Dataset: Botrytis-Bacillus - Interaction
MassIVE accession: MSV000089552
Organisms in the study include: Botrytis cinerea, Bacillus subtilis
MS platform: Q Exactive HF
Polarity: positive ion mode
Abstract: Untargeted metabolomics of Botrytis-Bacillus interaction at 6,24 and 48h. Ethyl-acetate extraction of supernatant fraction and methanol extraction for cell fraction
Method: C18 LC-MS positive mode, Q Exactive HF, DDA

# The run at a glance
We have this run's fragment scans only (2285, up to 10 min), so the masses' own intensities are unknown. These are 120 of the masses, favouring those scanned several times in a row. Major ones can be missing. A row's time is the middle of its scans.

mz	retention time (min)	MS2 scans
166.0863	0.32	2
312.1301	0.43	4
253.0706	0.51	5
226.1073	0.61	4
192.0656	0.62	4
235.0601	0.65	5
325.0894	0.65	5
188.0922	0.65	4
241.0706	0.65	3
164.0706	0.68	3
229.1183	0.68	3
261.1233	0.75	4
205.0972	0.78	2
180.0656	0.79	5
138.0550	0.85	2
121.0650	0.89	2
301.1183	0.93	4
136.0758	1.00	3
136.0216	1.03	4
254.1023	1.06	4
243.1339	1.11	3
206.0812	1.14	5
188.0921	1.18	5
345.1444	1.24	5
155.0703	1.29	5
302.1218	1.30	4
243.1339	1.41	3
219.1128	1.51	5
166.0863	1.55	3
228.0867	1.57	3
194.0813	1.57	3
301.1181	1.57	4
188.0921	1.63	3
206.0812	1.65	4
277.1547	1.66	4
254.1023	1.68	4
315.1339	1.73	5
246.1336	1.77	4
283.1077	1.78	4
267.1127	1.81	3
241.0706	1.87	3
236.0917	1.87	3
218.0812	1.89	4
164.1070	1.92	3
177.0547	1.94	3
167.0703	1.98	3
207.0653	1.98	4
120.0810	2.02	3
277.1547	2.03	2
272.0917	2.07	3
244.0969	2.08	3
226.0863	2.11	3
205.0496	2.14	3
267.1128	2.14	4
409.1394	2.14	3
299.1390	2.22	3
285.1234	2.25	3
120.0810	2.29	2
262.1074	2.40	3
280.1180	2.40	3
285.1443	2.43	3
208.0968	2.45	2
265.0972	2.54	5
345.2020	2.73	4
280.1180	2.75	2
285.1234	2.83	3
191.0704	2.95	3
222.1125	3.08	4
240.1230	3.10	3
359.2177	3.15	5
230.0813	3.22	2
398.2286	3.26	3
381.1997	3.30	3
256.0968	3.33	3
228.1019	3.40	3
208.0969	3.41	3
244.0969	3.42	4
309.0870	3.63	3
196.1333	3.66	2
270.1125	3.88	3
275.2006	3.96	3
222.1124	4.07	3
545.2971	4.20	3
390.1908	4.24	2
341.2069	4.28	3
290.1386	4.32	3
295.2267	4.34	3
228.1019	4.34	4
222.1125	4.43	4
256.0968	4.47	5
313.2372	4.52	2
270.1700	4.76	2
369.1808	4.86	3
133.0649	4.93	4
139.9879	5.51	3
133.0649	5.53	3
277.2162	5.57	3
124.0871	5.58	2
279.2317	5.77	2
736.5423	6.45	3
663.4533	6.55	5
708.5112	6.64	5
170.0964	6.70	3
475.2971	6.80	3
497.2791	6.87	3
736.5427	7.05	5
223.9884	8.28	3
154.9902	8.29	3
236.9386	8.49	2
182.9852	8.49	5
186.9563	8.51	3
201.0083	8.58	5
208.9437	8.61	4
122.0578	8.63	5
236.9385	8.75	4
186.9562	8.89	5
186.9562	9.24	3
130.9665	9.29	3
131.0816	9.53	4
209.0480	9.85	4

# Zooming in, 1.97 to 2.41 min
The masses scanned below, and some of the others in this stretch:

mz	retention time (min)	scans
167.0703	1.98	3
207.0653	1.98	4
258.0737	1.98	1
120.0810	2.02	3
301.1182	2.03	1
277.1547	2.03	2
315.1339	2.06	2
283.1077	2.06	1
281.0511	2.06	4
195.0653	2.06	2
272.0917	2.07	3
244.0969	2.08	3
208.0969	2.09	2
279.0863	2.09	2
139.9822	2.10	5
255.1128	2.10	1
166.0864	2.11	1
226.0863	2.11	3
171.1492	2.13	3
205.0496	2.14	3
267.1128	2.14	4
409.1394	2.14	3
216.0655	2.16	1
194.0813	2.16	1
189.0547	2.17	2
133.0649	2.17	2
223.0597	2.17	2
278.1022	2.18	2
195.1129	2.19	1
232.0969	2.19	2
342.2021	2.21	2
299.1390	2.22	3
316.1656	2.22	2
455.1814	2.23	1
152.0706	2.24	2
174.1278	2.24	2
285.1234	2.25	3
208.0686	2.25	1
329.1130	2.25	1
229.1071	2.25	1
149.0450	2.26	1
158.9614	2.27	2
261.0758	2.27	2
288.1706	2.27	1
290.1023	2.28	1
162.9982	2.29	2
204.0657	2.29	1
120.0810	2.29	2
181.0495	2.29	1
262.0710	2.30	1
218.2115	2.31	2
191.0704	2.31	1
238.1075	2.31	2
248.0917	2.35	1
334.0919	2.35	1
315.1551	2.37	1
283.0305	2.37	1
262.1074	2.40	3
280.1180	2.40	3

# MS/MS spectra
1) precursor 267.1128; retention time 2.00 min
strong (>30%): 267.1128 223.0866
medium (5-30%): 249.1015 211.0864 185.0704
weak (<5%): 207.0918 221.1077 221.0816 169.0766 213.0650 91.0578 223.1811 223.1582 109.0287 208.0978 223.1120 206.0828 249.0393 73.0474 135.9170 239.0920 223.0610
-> Ion formula C16H15N2O2+; adduct and structure open. A better scan would help confirm this. Confidence 0.95.
Annotated peaks:
109.0287 C6H5O2+
169.0766 C11H9N2+ (loss of C5H6O2)
185.0704 C11H9N2O+ (loss of C5H6O)
207.0918 C14H11N2+ (loss of C2H4O2)
211.0864 C13H11N2O+ (loss of C3H4O)
221.1077 C15H13N2+ (loss of CH2O2)
223.0866 C14H11N2O+ (loss of C2H4O)
267.1128 precursor
Structure candidates for C16H14N2O2 [M+H]+, most likely first:
CC(=O)CCC(=O)c1nccc2c1[nH]c1ccccc12 (in silico), p=0.05
O=CCCCC(=O)c1nccc2c1[nH]c1ccccc12 (in silico), p=0.05
none of these, p=0.90

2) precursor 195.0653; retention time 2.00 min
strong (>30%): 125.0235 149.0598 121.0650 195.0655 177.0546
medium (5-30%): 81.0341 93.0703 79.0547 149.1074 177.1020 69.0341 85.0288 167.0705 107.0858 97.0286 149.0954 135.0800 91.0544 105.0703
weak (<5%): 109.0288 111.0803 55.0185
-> Ion formula C10H11O4+; adduct and structure open. Confidence 1.00.
Annotated peaks:
55.0185 C3H3O+
69.0341 C4H5O+
79.0547 C6H7+
81.0341 C5H5O+
85.0288 C4H5O2+
91.0544 C7H7+
93.0703 C7H9+
97.0286 C5H5O2+ (loss of C5H6O2)
105.0703 C8H9+ (loss of C2H2O4)
107.0858 C8H11+ (loss of C2O4)
109.0288 C6H5O2+ (loss of C4H6O2)
111.0803 C7H11O+ (loss of C3O3)
121.0650 C8H9O+ (loss of C2H2O3)
125.0235 C6H5O3+ (loss of C4H6O)
149.0598 C9H9O2+ (loss of CH2O2)
167.0705 C9H11O3+ (loss of CO)
177.0546 C10H9O3+ (loss of H2O)
195.0655 precursor

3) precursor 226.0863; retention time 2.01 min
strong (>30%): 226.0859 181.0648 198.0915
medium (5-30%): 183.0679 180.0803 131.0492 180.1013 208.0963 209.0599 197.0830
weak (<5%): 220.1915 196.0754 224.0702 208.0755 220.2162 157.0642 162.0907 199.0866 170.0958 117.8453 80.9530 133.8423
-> Ion formula C14H12NO2+; adduct and structure open. Confidence 1.00.
Annotated peaks:
131.0492 C9H7O+ (loss of C5H5NO)
157.0642 C11H9O+ (loss of C3H3NO)
180.0803 C13H10N+ (loss of CH2O2)
181.0648 C13H9O+ (loss of CH3NO)
183.0679 C12H9NO+•
196.0754 C13H10NO+ (loss of CH2O)
198.0915 C13H12NO+ (loss of CO)
208.0755 C14H10NO+ (loss of H2O)
209.0599 C14H9O2+ (loss of NH3)
226.0859 precursor

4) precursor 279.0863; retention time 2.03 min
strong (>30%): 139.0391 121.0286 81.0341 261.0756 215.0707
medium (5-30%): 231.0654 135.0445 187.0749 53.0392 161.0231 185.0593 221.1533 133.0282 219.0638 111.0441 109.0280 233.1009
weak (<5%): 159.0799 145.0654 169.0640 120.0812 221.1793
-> Ion C14H15O6+, likely [M+H]+ of C14H14O6; structure open. Confidence 0.72.
Annotated peaks:
53.0392 C4H5+
81.0341 C5H5O+
109.0280 C6H5O2+
111.0441 C6H7O2+
121.0286 C7H5O2+
133.0282 C8H5O2+
135.0445 C8H7O2+
139.0391 C7H7O3+
145.0654 C10H9O+
159.0799 C11H11O+
161.0231 C9H5O3+
185.0593 C12H9O2+ (loss of C2H6O4)
187.0749 C12H11O2+ (loss of C2H4O4)
215.0707 C13H11O3+ (loss of CH2O2 + H2O)
231.0654 C13H11O4+ (loss of CH4O2)
261.0756 C14H13O5+ (loss of H2O)

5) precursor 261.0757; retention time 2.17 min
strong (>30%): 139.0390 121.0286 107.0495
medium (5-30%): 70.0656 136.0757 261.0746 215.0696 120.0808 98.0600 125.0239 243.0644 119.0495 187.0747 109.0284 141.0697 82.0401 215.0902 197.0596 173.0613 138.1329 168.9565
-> Mass differences fit CH2O2 to 215.0696. By mass alone: 141.0697 C11H9+, 139.0390 C7H7O3+, 125.0239 C6H5O3+, 109.0284 C6H5O2+, 107.0495 C7H7O+, 98.0600 C5H8NO+, 82.0401 C3H4N3+, 70.0656 C4H8N+. Often a marker: 70.0656 (proline immonium); isomers are possible.

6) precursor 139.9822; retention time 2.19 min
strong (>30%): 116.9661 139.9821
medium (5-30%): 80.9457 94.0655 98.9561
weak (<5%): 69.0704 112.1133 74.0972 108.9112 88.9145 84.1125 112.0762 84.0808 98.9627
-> Reads as inorganic or metal-containing ion. Confidence 0.80.

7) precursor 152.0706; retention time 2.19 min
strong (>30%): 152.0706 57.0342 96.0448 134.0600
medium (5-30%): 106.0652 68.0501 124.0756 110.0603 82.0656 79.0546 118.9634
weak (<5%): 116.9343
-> Ion C8H10NO2+, likely [M+H]+ of C8H9NO2; structure open. Confidence 0.75.
Annotated peaks:
57.0342 C3H5O+ (loss of C5H5NO)
68.0501 C4H6N+ (loss of C4H4O2)
79.0546 C6H7+ (loss of C2H3NO2)
82.0656 C5H8N+ (loss of C3H2O2)
96.0448 C5H6NO+ (loss of C3H4O)
106.0652 C7H8N+ (loss of CH2O2)
110.0603 C6H8NO+ (loss of C2H2O)
124.0756 C7H10NO+ (loss of CO)
134.0600 C8H8NO+ (loss of H2O)
152.0706 precursor
Structure candidates for C8H9NO2 [M+H]+, most likely first:
5-propanoyl-1H-pyrrole-2-carbaldehyde, CCC(=O)c1ccc(C=O)[nH]1, p=0.29
4-propanoyl-1H-pyrrole-2-carbaldehyde, CCC(=O)c1c[nH]c(C=O)c1, p=0.07
1-(1H-pyrrol-2-yl)butane-1,2-dione, CCC(=O)C(=O)c1ccc[nH]1, p=0.06
none of these, p=0.58

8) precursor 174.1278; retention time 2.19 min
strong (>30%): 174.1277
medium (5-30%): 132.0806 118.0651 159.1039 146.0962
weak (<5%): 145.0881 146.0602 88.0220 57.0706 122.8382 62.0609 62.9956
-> [M+H]+ of C12H15N; best candidate, uncertain: 2,2,4-Trimethyl-1,2-dihydroquinoline, CC1=CC(C)(C)Nc2ccccc21. Confidence 0.61.
Annotated peaks:
57.0706 C4H9+
118.0651 C8H8N+ (loss of C4H8)
132.0806 C9H10N+ (loss of C3H6)
145.0881 C10H11N+•
146.0962 C10H12N+ (loss of C2H4)
159.1039 C11H13N+•
174.1277 precursor
Structure candidates for C12H15N [M+H]+, most likely first:
2,2,4-Trimethyl-1,2-dihydroquinoline, CC1=CC(C)(C)Nc2ccccc21, p=0.61
none of these, p=0.39

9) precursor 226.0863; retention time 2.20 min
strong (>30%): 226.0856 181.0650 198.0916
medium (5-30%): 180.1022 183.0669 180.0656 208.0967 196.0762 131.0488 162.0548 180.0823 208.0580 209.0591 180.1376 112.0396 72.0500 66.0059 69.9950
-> Tentative composition C14H12NO2+. May be an in-source fragment.

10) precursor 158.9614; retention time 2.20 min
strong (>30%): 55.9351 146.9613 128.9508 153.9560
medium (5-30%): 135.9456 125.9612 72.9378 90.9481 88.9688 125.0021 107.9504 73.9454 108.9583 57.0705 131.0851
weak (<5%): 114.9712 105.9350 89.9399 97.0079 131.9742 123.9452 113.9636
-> Reads as salt cluster ion. Confidence 0.80.

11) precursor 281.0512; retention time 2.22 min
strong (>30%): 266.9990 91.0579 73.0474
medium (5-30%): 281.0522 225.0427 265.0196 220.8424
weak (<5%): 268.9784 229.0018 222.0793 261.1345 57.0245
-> Reads as siloxane background ion. Confidence 0.95.

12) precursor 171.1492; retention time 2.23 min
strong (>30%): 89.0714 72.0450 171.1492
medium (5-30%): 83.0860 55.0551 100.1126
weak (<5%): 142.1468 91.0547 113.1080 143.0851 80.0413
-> Ion C9H19N2O+, likely [M+H]+ of C9H18N2O; structure open. Confidence 0.90.
Annotated peaks:
55.0551 C4H7+
72.0450 C3H6NO+ (loss of C6H13N)
83.0860 C6H11+ (loss of C3H8N2O)
89.0714 C3H9N2O+ (loss of C6H10)
100.1126 C6H14N+ (loss of C3H5NO)
171.1492 precursor
Structure candidates for C9H18N2O [M+H]+, most likely first:
3-Cyclohexyl-1,1-dimethylurea, CN(C)C(=O)NC1CCCCC1, p=0.28
none of these, p=0.72

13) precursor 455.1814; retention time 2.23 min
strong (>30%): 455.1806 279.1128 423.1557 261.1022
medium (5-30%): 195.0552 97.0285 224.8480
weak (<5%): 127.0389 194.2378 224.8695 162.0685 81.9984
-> Mass differences fit CH4O to 423.1557. Candidate ion formulas, none certain: C24H27N2O7+, score 0.86. Top candidate: [M+H]+ of C24H26N2O7. If C24H27N2O7+: assigned ions: 423.1557 C23H23N2O6+, 279.1128 C17H15N2O2+, 261.1022 C17H13N2O+, 195.0552 C12H7N2O+, 127.0389 C6H7O3+, 97.0285 C5H5O2+.

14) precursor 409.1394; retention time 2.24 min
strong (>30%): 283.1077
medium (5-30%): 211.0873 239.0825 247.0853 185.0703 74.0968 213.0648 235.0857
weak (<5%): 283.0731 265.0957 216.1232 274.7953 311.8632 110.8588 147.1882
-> Tentative composition C22H21N2O6+. Confidence 0.66.
Annotated peaks:
74.0968 C4H12N+
211.0873 C13H11N2O+
239.0825 C14H11N2O2+
247.0853 C13H13NO4+•
283.1077 C16H15N2O3+

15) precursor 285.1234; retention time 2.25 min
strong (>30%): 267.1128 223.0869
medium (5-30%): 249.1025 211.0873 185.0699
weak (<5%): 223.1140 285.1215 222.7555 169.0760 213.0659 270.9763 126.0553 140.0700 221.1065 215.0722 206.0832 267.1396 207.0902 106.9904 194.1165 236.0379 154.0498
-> Tentatively Fusarindole D, O=C(CCC(O)CO)c1nccc2c1[nH]c1ccccc12 or a related isomer (C16H16N2O3, [M+H]+). Confidence 0.51. Class: Harmala alkaloids.
Annotated peaks:
211.0873 C13H11N2O+ (loss of C3H6O2)
223.0869 C14H11N2O+ (loss of C2H6O2)
249.1025 C16H13N2O+ (loss of 2 H2O)
267.1128 C16H15N2O2+ (loss of H2O)
285.1215 precursor
Structure candidates for C16H16N2O3 [M+H]+, most likely first:
Fusarindole D, O=C(CCC(O)CO)c1nccc2c1[nH]c1ccccc12, p=0.31
Fusarindole E, O=C(c1nccc2c1[nH]c1ccccc12)C(O)CCCO, p=0.08
CC(O)C(O)CC(=O)c1nccc2c1[nH]c1ccccc12 (in silico), p=0.03
none of these, p=0.58

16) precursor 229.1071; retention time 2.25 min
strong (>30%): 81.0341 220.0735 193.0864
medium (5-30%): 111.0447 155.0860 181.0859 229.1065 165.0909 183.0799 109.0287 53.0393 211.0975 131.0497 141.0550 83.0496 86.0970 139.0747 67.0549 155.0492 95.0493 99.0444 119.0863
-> Ion C11H17O5+, likely [M+H]+ of C11H16O5; structure open. Confidence 0.84.
Annotated peaks:
53.0393 C4H5+
67.0549 C5H7+
81.0341 C5H5O+
83.0496 C5H7O+
95.0493 C6H7O+
99.0444 C5H7O2+
109.0287 C6H5O2+
111.0447 C6H7O2+
119.0863 C9H11+
131.0497 C9H7O+
139.0747 C8H11O2+ (loss of C3H6O3)
141.0550 C7H9O3+ (loss of C4H8O2)
165.0909 C10H13O2+ (loss of CH2O2 + H2O)
181.0859 C10H13O3+ (loss of CH4O2)
193.0864 C11H13O3+ (loss of 2 H2O)
211.0975 C11H15O4+ (loss of H2O)
229.1065 precursor

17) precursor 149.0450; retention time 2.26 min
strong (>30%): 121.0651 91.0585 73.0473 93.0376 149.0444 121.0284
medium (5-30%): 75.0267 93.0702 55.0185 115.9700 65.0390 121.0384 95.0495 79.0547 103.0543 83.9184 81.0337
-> By mass alone: 95.0495 C6H7O+, 81.0337 C5H5O+, 79.0547 C6H7+.

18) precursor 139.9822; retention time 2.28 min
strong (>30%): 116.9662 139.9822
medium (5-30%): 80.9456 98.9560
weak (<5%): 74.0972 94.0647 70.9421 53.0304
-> Reads as inorganic or metal-containing ion. Confidence 0.80.

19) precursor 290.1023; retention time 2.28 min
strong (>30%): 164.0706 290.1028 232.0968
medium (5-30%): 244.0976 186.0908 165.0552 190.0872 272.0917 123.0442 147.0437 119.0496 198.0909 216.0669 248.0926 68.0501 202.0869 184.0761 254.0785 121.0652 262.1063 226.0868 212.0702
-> Ion formula C15H16NO5+; adduct and structure open. Confidence 0.99.
Annotated peaks:
68.0501 C4H6N+
119.0496 C8H7O+
121.0652 C8H9O+
123.0442 C7H7O2+
147.0437 C9H7O2+
164.0706 C9H10NO2+
165.0552 C9H9O3+
184.0761 C12H10NO+
190.0872 C11H12NO2+
198.0909 C13H12NO+ (loss of C2H4O4)
202.0869 C12H12NO2+ (loss of C3H4O3)
212.0702 C13H10NO2+ (loss of C2H6O3)
216.0669 C12H10NO3+ (loss of C3H6O2)
226.0868 C14H12NO2+ (loss of CH2O2 + H2O)
232.0968 C13H14NO3+ (loss of C2H2O2)
244.0976 C14H14NO3+ (loss of CH2O2)
248.0926 C13H14NO4+ (loss of C2H2O)
272.0917 C15H14NO4+ (loss of H2O)
290.1028 precursor

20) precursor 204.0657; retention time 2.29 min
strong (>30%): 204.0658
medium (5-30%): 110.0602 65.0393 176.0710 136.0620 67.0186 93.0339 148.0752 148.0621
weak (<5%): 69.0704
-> Tentative composition C11H10NO3+. Confidence 0.86.
Annotated peaks:
65.0393 C5H5+
67.0186 C4H3O+
93.0339 C6H5O+
148.0752 C9H10NO+ (loss of C2O2)
176.0710 C10H10NO2+ (loss of CO)
204.0658 precursor

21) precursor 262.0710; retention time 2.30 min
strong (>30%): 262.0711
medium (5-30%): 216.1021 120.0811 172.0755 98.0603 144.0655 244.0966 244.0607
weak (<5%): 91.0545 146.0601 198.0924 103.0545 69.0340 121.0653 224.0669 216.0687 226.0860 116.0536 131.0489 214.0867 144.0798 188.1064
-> Tentative composition C13H12NO5+.

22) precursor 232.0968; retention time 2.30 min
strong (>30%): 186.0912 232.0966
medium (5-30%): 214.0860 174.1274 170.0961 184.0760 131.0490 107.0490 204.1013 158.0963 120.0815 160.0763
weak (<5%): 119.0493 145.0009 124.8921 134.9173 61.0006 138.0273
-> Ion C13H14NO3+, likely [M+H]+ of C13H13NO3; structure open. Confidence 0.74.
Annotated peaks:
107.0490 C7H7O+
119.0493 C8H7O+
120.0815 C8H10N+
131.0490 C9H7O+
158.0963 C11H12N+ (loss of C2H2O3)
160.0763 C10H10NO+ (loss of C3H4O2)
170.0961 C12H12N+ (loss of CH2O3)
184.0760 C12H10NO+ (loss of CH4O2)
186.0912 C12H12NO+ (loss of CH2O2)
214.0860 C13H12NO2+ (loss of H2O)
232.0966 precursor
Structure candidates for C13H13NO3 [M+H]+, most likely first:
(4,6-Dimethyl-2-oxo-2H-quinolin-1-yl)-acetic acid, Cc1ccc2c(c1)c(C)cc(=O)n2CC(=O)O, p=0.13
2-(1,2-dimethyl-4-oxoquinolin-3-yl)acetic acid, Cc1c(CC(=O)O)c(=O)c2ccccc2n1C, p=0.04
none of these, p=0.83

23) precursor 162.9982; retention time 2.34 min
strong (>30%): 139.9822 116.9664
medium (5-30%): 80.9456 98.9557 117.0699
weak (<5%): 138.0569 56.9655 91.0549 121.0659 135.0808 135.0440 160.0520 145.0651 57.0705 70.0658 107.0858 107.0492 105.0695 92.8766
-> Reads as inorganic or metal-containing ion. Confidence 0.80.

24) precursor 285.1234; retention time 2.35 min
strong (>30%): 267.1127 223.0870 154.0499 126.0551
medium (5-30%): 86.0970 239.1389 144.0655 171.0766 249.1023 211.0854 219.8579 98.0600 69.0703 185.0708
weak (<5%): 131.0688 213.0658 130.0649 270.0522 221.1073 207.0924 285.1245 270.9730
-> Ion C16H17N2O3+, likely [M+H]+ of C16H16N2O3; structure open. Confidence 0.97.
Annotated peaks:
69.0703 C5H9+
98.0600 C5H8NO+
126.0551 C6H8NO2+
144.0655 C6H10NO3+
154.0499 C7H8NO3+
171.0766 C7H11N2O3+
185.0708 C11H9N2O+
223.0870 C14H11N2O+ (loss of C2H6O2)
249.1023 C16H13N2O+ (loss of 2 H2O)
267.1127 C16H15N2O2+ (loss of H2O)
285.1245 precursor
Structure candidates for C16H16N2O3 [M+H]+, most likely first:
Fusarindole D, O=C(CCC(O)CO)c1nccc2c1[nH]c1ccccc12, p=0.24
Fusarindole E, O=C(c1nccc2c1[nH]c1ccccc12)C(O)CCCO, p=0.06
O=C(CCCC(O)O)c1nccc2c1[nH]c1ccccc12 (in silico), p=0.04
O=C(CCCCO)c1nccc2c1[nH]c1ccc(O)cc12, p=0.04
none of these, p=0.62

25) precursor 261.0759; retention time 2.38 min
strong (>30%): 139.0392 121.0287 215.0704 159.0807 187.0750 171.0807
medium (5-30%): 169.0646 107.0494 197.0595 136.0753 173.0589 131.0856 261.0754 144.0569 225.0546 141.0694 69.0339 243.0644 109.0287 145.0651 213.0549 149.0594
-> Ion C14H13O5+, likely [M+H]+ of C14H12O5; structure open. Confidence 0.71.
Annotated peaks:
69.0339 C4H5O+
107.0494 C7H7O+
109.0287 C6H5O2+
121.0287 C7H5O2+
131.0856 C10H11+
139.0392 C7H7O3+
141.0694 C11H9+
144.0569 C10H8O+•
145.0651 C10H9O+
149.0594 C9H9O2+
159.0807 C11H11O+
169.0646 C12H9O+ (loss of C2H4O4)
171.0807 C12H11O+ (loss of C2H2O4)
187.0750 C12H11O2+ (loss of C2H2O3)
197.0595 C13H9O2+ (loss of CH2O2 + H2O)
213.0549 C13H9O3+ (loss of CH4O2)
215.0704 C13H11O3+ (loss of CH2O2)
225.0546 C14H9O3+ (loss of 2 H2O)
261.0754 precursor

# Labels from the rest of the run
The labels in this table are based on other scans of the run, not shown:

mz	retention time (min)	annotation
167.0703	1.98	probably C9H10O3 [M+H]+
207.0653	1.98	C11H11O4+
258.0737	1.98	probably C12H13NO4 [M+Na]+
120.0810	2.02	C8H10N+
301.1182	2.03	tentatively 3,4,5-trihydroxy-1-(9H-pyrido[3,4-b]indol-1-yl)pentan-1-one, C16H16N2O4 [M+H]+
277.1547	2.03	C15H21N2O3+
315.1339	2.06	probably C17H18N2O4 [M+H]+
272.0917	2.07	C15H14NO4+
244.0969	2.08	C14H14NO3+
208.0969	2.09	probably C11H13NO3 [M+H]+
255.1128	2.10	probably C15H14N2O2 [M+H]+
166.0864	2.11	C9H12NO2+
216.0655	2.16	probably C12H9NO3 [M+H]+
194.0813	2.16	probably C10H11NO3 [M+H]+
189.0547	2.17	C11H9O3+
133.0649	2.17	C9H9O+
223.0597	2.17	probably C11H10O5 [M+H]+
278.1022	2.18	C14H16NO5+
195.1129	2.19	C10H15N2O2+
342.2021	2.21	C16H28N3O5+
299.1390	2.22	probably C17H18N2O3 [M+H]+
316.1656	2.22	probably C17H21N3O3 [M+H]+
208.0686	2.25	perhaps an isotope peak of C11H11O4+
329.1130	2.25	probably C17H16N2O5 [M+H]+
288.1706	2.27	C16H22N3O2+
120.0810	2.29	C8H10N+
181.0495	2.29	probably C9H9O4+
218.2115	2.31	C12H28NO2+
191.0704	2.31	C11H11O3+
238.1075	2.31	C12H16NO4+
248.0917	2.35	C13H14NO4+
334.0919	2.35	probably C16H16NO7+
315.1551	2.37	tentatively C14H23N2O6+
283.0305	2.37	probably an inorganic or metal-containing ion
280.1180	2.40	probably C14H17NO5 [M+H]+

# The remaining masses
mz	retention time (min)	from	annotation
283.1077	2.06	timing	probably [M+H-H2O]+ of the molecule that gives 301.1182 (C16H16N2O4)
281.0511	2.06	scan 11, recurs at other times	probably a siloxane background ion (perhaps background, or a peak's tail)
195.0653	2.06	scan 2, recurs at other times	C10H11O4+ (perhaps background, or a peak's tail)
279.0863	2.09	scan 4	probably C14H14O6 [M+H]+
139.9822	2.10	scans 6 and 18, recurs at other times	probably an inorganic or metal-containing ion (perhaps background, or a peak's tail)
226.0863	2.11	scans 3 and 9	C14H12NO2+
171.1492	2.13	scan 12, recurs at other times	probably C9H18N2O [M+H]+ (perhaps background, or a peak's tail)
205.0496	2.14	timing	probably [M+H-H2O]+ of the molecule that gives 223.0597 (C11H10O5)
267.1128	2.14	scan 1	probably C16H15N2O2+
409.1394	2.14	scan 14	tentatively C22H21N2O6+
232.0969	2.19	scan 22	probably C13H13NO3 [M+H]+
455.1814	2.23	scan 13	unassigned
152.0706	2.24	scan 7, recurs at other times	probably C8H9NO2 [M+H]+ (perhaps background, or a peak's tail)
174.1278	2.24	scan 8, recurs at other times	tentatively 2,2,4-Trimethyl-1,2-dihydroquinoline, C12H15N [M+H]+, usually a lab contaminant (perhaps background, or a peak's tail)
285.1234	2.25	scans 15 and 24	tentatively Fusarindole D or an isomer, C16H16N2O3 [M+H]+
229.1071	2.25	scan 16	probably C11H16O5 [M+H]+
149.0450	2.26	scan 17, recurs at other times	unassigned (perhaps background, or a peak's tail)
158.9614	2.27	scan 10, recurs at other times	probably a salt cluster ion (perhaps background, or a peak's tail)
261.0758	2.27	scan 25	probably C14H12O5 [M+H]+
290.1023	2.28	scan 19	C15H16NO5+
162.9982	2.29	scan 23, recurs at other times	probably an inorganic or metal-containing ion (perhaps background, or a peak's tail)
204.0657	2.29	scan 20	tentatively C11H10NO3+
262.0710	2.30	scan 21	tentatively C13H12NO5+
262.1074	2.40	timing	probably [M+H-H2O]+ of the molecule that gives 280.1180 (C14H17NO5)

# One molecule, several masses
- At 2.03 min, 2 masses probably come from one molecule, tentatively 3,4,5-trihydroxy-1-(9H-pyrido[3,4-b]indol-1-yl)pentan-1-one (C16H16N2O4): 301.1182 [M+H]+ and 283.1077 [M+H-H2O]+.
- At 2.17 min, 2 masses probably come from one molecule, C11H10O5: 223.0597 [M+H]+ and 205.0496 [M+H-H2O]+.
- At 2.40 min, 2 masses probably come from one molecule, C14H17NO5: 280.1180 [M+H]+ and 262.1074 [M+H-H2O]+.